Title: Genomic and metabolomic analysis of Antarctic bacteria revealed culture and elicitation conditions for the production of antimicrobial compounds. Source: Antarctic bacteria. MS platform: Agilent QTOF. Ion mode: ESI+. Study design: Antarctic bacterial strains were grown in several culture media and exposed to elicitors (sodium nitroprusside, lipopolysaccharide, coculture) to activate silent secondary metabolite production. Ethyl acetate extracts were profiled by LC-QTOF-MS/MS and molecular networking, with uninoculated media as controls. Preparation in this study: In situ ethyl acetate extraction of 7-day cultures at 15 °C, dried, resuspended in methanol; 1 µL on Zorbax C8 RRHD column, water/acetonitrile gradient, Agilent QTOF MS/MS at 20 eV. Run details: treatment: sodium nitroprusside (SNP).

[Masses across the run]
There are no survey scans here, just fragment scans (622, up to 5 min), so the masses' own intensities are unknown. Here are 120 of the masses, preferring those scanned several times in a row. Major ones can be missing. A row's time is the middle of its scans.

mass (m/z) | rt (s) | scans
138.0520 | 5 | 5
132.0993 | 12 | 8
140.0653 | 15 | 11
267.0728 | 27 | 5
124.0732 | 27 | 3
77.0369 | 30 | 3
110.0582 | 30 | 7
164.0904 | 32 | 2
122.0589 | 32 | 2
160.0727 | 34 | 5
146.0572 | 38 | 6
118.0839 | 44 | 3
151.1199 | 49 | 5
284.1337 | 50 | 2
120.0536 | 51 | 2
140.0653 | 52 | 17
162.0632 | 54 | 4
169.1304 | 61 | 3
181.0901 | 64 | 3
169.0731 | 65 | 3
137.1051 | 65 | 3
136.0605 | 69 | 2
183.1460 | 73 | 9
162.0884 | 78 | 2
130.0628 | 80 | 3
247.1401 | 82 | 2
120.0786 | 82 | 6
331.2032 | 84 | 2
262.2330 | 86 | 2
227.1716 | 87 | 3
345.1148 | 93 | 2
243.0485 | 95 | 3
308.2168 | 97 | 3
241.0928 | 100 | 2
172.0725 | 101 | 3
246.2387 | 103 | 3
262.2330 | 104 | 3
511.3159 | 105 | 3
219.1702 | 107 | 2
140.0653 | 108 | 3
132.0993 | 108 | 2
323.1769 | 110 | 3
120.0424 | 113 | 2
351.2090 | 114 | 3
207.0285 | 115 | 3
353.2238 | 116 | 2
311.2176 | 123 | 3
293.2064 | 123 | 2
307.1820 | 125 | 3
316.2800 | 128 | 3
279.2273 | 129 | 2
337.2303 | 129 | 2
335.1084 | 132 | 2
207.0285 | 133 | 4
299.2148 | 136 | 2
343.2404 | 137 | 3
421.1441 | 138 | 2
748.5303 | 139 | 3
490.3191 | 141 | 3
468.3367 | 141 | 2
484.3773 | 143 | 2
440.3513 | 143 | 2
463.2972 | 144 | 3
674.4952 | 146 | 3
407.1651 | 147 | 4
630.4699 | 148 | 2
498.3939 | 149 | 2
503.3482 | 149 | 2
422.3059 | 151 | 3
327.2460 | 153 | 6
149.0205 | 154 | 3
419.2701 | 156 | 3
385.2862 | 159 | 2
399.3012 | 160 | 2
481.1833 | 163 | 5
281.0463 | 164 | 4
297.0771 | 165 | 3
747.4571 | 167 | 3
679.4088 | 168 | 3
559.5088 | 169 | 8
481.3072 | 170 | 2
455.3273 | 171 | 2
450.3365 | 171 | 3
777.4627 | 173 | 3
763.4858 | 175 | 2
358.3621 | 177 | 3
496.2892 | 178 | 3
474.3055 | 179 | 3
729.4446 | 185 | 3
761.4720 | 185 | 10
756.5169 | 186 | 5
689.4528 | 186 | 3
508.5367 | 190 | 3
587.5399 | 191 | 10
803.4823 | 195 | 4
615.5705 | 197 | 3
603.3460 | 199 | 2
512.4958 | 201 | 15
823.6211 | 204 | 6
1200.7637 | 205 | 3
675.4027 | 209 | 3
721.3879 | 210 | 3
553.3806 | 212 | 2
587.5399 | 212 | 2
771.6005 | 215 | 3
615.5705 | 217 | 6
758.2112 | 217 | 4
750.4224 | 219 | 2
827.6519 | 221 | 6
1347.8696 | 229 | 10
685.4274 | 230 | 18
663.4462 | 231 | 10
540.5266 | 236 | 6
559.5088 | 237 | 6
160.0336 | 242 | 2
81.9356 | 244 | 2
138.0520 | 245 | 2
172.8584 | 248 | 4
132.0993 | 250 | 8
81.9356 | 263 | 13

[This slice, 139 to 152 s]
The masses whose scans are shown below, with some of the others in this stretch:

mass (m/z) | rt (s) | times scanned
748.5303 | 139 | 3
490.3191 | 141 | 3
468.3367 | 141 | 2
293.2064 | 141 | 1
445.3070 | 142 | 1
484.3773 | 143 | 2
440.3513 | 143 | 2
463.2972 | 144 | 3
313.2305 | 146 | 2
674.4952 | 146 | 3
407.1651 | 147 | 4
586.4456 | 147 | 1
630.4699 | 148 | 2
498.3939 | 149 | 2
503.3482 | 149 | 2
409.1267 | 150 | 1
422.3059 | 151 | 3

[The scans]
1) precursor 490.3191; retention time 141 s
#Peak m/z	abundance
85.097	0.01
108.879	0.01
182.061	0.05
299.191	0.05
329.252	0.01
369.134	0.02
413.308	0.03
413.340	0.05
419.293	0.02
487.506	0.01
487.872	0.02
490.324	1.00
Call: Best ion formula, uncertain: C25H45N3NaO5+. A better scan would help confirm this.
Annotated peaks:
- 182.061 C12H8NO+
- 299.191 C13H28N2NaO4+
- 329.252 C19H34N2NaO+
- 419.293 C24H39N2O4+
- 490.324 C25H45N3NaO5+ (precursor)

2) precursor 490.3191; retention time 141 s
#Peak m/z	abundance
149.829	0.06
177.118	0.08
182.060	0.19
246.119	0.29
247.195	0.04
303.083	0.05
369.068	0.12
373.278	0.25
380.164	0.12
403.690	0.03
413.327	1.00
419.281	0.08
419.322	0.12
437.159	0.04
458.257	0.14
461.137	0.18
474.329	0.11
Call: Best ion formula, uncertain: C25H45N3NaO5+. A better scan would help confirm this.
Annotated peaks:
- 182.060 C12H8NO+
- 246.119 C11H17N3NaO2+
- 373.278 C21H38N2NaO2+
- 413.327 C24H45O5+ (CN3Na lost)

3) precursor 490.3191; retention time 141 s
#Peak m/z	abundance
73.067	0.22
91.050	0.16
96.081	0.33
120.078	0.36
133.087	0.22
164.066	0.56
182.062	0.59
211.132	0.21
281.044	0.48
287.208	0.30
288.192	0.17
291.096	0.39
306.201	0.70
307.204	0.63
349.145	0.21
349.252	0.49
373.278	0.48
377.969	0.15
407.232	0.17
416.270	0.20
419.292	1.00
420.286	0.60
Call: C25H45N3NaO5+; most likely C25H45N3O5 as [M+Na]+. No structure assigned. A better scan would help confirm this.
Annotated peaks:
- 96.081 C6H10N+
- 120.078 C6H11NNa+
- 287.208 C16H28N2NaO+
- 291.096 C12H16N2NaO5+
- 373.278 C21H38N2NaO2+
- 419.292 C24H39N2O4+

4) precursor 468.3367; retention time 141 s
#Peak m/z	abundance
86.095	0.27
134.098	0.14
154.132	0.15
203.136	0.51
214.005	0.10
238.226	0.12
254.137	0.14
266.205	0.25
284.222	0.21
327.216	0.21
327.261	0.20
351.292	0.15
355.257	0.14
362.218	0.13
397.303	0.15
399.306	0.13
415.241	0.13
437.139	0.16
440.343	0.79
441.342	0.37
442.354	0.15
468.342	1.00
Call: Elutes with scan 3, and together they fit one molecule, C25H45N3O5, as [M+Na]+ there and [M+H]+ here. That would make the ion C25H46N3O5+.
Annotated peaks:
- 86.095 C5H12N+
- 154.132 C8H16N3+
- 238.226 C14H28N3+
- 254.137 C13H20NO4+
- 266.205 C11H28N3O4+
- 284.222 C16H30NO3+
- 327.216 C18H31O5+
- 327.261 C18H35N2O3+
- 355.257 C19H35N2O4+
- 397.303 C22H41N2O4+ (C3H5NO lost)
- 399.306 C23H43O5+ (C2H3N3 lost)
- 440.343 C24H46N3O4+ (CO lost)
- 468.342 C25H46N3O5+ (precursor)

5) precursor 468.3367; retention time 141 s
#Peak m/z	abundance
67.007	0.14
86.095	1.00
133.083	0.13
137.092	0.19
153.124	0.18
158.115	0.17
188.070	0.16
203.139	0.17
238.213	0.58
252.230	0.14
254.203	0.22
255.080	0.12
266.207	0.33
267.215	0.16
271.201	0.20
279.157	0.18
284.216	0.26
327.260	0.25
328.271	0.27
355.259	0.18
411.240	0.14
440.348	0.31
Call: Elutes with scan 3, and together they fit one molecule, C25H45N3O5, as [M+Na]+ there and [M+H]+ here. So this ion is probably C25H46N3O5+.
Annotated peaks:
- 86.095 C5H12N+
- 137.092 C4H13N2O3+
- 158.115 C8H16NO2+
- 188.070 C11H10NO2+
- 203.139 C9H19N2O3+
- 252.230 C16H30NO+
- 266.207 C11H28N3O4+
- 271.201 C14H27N2O3+
- 279.157 C16H23O4+
- 327.260 C18H35N2O3+
- 440.348 C24H46N3O4+ (CO lost)

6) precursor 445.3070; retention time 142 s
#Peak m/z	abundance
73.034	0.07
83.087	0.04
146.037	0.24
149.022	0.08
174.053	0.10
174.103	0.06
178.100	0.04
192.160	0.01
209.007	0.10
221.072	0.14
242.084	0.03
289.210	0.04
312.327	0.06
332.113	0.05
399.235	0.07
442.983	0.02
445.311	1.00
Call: Composition C22H46NaO7+; not identified further. This ion alone may not settle the call.

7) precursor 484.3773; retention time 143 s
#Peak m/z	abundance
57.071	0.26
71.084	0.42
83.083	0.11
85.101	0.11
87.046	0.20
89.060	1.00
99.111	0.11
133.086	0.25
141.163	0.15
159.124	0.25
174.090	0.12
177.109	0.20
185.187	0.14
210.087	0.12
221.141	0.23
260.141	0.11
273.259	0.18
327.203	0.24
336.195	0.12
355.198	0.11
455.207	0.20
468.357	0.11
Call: Best ion formula, uncertain: C24H54NO8+. A better scan would help confirm this.
Annotated peaks:
- 57.071 C4H9+
- 85.101 C6H13+
- 89.060 C4H9O2+
- 133.086 C6H13O3+
- 141.163 C10H21+
- 174.090 C11H12NO+
- 327.203 C14H31O8+

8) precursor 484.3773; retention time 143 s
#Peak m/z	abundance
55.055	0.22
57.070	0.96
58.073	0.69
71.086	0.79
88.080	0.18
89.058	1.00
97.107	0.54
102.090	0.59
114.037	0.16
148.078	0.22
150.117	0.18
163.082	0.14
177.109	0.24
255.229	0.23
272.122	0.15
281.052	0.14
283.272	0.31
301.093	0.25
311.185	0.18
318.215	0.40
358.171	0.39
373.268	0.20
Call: Composition C24H54NO8+; not identified further. A better scan would help confirm this.

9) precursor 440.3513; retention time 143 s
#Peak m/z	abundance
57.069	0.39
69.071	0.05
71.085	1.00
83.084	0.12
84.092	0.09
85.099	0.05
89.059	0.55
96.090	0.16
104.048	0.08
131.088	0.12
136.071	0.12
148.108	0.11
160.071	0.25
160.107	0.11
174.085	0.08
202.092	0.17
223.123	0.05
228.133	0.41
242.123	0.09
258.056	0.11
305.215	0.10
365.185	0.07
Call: By mass alone: 89.059 C4H9O2+, 85.099 C6H13+, 83.084 C6H11+, 71.085 C5H11+, 57.069 C4H9+.

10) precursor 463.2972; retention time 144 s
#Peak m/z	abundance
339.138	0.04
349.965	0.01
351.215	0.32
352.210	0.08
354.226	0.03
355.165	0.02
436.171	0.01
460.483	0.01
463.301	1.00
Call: Best ion formula, uncertain: C25H44NaO6+. A better scan would help confirm this.
Chance of each structure for C25H44O6 [M+Na]+:
- CCCCCCC(C)(C)c1ccc(OCCOCCOCCOCCOCCO)cc1, p=13%
- not listed, p=87%

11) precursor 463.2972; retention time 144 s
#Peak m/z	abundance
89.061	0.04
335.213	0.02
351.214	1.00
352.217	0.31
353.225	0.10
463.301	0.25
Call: Best ion formula, uncertain: C25H44NaO6+. A better scan would help confirm this.
Chance of each structure for C25H44O6 [M+Na]+:
- CCCCCCC(C)(C)c1ccc(OCCOCCOCCOCCOCCO)cc1, p=13%
- not listed, p=87%

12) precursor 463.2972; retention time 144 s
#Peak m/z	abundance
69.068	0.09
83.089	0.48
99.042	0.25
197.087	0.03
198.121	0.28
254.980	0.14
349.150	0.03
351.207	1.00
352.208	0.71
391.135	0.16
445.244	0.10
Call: Best ion formula, uncertain: C25H44NaO6+. A better scan would help confirm this. Some main peaks are unassigned, so the spectrum may be mixed.

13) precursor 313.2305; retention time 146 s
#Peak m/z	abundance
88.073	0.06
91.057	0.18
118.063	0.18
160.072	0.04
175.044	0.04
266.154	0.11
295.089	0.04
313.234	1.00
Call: Best ion formula, uncertain: C16H34NaO4+. This ion alone may not settle the call.

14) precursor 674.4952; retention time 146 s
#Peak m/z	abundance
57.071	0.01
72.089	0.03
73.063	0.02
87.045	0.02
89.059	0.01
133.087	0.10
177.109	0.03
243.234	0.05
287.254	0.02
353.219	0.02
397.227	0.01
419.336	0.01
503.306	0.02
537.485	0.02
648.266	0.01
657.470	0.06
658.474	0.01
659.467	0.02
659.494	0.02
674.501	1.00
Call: Best ion formula, uncertain: C33H72NO12+. A better scan would help confirm this.
Chance of each structure for C33H68O12 [M+NH4]+:
- CCCCCCCCCCCOCCOCCOCCOCCOCCOCCOCCOCCOCCOCCOCCO, p=24%
- not listed, p=76%
Annotated peaks:
- 57.071 C4H9+
- 87.045 C4H7O2+
- 89.059 C4H9O2+
- 133.087 C6H13O3+
- 243.234 C15H31O2+
- 287.254 C17H35O3+
- 503.306 C22H47O12+
- 657.470 C33H69O12+ (NH3 lost)
- 674.501 C33H72NO12+ (precursor)

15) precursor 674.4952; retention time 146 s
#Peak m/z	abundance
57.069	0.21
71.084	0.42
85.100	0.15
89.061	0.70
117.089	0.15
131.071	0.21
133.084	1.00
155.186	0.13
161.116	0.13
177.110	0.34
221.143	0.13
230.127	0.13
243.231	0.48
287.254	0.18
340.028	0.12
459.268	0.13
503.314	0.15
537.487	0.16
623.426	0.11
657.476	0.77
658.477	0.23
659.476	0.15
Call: C33H72NO12+; most likely C33H68O12 as [M+NH4]+. No structure assigned. Class: Organooxygen compounds. A better scan would help confirm this.
Chance of each structure for C33H68O12 [M+NH4]+:
- CCCCCCCCCCCOCCOCCOCCOCCOCCOCCOCCOCCOCCOCCOCCO, p=26%
- not listed, p=74%
Annotated peaks:
- 57.069 C4H9+
- 71.084 C5H11+
- 85.100 C6H13+
- 89.061 C4H9O2+
- 131.071 C6H11O3+
- 133.084 C6H13O3+
- 161.116 C8H17O3+
- 177.110 C8H17O4+
- 243.231 C15H31O2+
- 657.476 C33H69O12+ (NH3 lost)

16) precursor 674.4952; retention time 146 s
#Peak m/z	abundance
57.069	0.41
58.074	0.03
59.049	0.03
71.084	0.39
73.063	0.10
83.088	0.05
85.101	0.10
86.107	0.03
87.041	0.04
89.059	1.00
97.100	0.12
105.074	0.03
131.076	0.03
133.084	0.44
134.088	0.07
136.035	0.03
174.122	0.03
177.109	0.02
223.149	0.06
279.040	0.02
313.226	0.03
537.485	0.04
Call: [M+NH4]+ of C33H68O12; a weak lead is CCCCCCCCCCCOCCOCCOCCOCCOCCOCCOCCOCCOCCOCCOCCO or something close to it.
Annotated peaks:
- 57.069 C4H9+
- 71.084 C5H11+
- 85.101 C6H13+
- 89.059 C4H9O2+
- 97.100 C7H13+
- 223.149 C17H19+

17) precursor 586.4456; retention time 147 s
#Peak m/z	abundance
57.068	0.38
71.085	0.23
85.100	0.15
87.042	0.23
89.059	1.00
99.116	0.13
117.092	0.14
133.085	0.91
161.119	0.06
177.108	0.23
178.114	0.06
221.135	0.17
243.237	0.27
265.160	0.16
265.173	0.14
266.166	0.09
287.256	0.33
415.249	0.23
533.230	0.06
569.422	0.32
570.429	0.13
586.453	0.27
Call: [M+NH4]+ of C29H60O10; a weak lead is CCCCCCCCCCCOCCOCCOCCOCCOCCOCCOCCOCCOCCO or something close to it. Class: Organooxygen compounds.
Annotated peaks:
- 57.068 C4H9+
- 71.085 C5H11+
- 85.100 C6H13+
- 87.042 C4H7O2+
- 89.059 C4H9O2+
- 99.116 C7H15+
- 133.085 C6H13O3+
- 265.160 C19H21O+
- 287.256 C17H35O3+
- 415.249 C18H39O10+
- 569.422 C29H61O10+ (NH3 lost)
- 586.453 C29H64NO10+ (precursor)

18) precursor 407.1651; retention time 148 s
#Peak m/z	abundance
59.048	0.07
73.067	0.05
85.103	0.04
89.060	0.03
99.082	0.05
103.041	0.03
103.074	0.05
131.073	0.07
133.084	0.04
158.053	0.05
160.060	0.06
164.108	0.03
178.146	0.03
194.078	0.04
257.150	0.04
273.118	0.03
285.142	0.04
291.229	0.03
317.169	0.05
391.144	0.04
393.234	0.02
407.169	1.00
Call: By mass alone: 99.082 C6H11O+, 89.060 C4H9O2+, 59.048 C3H7O+. Formula candidates: C16H27N2O10+, score 0.18.

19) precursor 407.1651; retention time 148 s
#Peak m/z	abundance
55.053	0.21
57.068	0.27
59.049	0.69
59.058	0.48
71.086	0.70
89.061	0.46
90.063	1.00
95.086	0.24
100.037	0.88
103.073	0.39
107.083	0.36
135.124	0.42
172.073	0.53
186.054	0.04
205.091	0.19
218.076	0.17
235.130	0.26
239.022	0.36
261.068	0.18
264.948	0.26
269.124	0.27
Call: By mass alone: 95.086 C7H11+, 71.086 C5H11+, 59.049 C3H7O+, 55.053 C4H7+.

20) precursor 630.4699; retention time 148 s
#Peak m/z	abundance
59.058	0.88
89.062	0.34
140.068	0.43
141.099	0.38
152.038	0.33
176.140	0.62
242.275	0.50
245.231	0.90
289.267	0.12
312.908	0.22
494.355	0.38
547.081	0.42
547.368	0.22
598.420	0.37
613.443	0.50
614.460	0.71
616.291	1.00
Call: Best ion formula, uncertain: C31H68NO11+. A better scan would help confirm this.

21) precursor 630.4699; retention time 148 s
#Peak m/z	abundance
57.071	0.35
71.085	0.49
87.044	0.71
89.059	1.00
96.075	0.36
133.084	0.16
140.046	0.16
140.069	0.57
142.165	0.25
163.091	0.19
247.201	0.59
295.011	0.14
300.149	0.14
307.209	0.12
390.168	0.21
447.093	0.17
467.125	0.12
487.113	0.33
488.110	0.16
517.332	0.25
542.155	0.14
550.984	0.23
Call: Best ion formula, uncertain: C31H68NO11+. A better scan would help confirm this.
Annotated peaks:
- 57.071 C4H9+
- 71.085 C5H11+
- 87.044 C4H7O2+
- 89.059 C4H9O2+
- 133.084 C6H13O3+
- 307.209 C15H31O6+

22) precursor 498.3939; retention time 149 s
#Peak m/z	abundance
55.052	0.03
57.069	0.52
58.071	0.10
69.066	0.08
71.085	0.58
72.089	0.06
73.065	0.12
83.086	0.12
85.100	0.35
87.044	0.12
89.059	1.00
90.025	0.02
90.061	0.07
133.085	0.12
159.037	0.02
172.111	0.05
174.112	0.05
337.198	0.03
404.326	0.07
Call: [M+NH4]+ of C25H52O8; a weak lead is CCCCCCCCCCCOCCOCCOCCOCCOCCOCCOCCO or something close to it. Class: Organooxygen compounds.
Annotated peaks:
- 57.069 C4H9+
- 71.085 C5H11+
- 73.065 C4H9O+
- 83.086 C6H11+
- 85.100 C6H13+
- 87.044 C4H7O2+
- 89.059 C4H9O2+
- 133.085 C6H13O3+
- 172.111 C12H14N+
- 174.112 C8H16NO3+

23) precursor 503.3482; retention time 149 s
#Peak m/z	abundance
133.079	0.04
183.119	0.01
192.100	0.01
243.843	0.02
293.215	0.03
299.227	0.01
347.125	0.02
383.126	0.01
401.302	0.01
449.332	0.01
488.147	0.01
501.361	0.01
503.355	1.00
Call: Appears at about the same time as scan 22, and the two masses fit one molecule, C25H52O8, as [M+NH4]+ there and [M+Na]+ here. The ion is then C25H52NaO8+.

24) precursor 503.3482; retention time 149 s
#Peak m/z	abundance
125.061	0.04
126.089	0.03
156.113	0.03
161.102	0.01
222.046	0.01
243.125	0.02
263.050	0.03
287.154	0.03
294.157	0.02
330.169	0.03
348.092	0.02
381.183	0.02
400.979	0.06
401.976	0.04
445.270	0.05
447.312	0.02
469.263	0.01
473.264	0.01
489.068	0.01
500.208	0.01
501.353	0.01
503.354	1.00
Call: Elutes with scan 22, and together they fit one molecule, C25H52O8, as [M+NH4]+ there and [M+Na]+ here. That would make the ion C25H52NaO8+.

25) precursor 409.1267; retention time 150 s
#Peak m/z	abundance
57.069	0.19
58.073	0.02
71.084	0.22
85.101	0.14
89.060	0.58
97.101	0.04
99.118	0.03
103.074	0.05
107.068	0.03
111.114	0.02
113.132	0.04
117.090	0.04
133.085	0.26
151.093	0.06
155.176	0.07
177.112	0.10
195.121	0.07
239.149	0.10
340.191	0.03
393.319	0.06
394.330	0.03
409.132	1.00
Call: By mass alone: 113.132 C8H17+, 97.101 C7H13+, 89.060 C4H9O2+, 85.101 C6H13+, 71.084 C5H11+, 57.069 C4H9+.

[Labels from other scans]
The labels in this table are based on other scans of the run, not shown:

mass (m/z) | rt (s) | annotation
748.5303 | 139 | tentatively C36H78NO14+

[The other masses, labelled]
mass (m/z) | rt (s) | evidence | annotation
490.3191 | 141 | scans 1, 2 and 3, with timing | probably [M+Na]+ of the molecule that gives 468.3367 (C25H45N3O5)
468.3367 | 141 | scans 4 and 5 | probably C25H45N3O5 [M+H]+
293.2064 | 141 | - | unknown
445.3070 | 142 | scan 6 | probably C22H46NaO7+
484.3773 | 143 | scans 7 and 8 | tentatively C24H54NO8+
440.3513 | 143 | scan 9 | unknown
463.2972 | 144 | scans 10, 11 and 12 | tentatively C25H44NaO6+
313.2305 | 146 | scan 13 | tentatively C16H34NaO4+
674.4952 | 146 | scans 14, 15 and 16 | tentatively CCCCCCCCCCCOCCOCCOCCOCCOCCOCCOCCOCCOCCOCCOCCO or an isomer, C33H68O12 [M+NH4]+, usually a lab contaminant
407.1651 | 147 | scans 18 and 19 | unknown
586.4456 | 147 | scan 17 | tentatively CCCCCCCCCCCOCCOCCOCCOCCOCCOCCOCCOCCOCCO or an isomer, C29H60O10 [M+NH4]+, usually a lab contaminant
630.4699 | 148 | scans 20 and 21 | tentatively C31H68NO11+
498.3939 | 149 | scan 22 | tentatively CCCCCCCCCCCOCCOCCOCCOCCOCCOCCOCCO or an isomer, C25H52O8 [M+NH4]+, usually a lab contaminant
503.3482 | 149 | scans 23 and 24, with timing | probably [M+Na]+ of the molecule that gives 498.3939 (tentatively CCCCCCCCCCCOCCOCCOCCOCCOCCOCCOCCO or an isomer), usually a lab contaminant
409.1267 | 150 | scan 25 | unknown
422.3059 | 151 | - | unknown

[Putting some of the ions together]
- At 141 s, 2 masses probably come from one molecule, C25H45N3O5: 468.3367 [M+H]+ and 490.3191 [M+Na]+.
- At 149 s, 2 masses probably come from one molecule, tentatively CCCCCCCCCCCOCCOCCOCCOCCOCCOCCOCCO or an isomer (C25H52O8), usually a lab contaminant: 498.3939 [M+NH4]+ and 503.3482 [M+Na]+.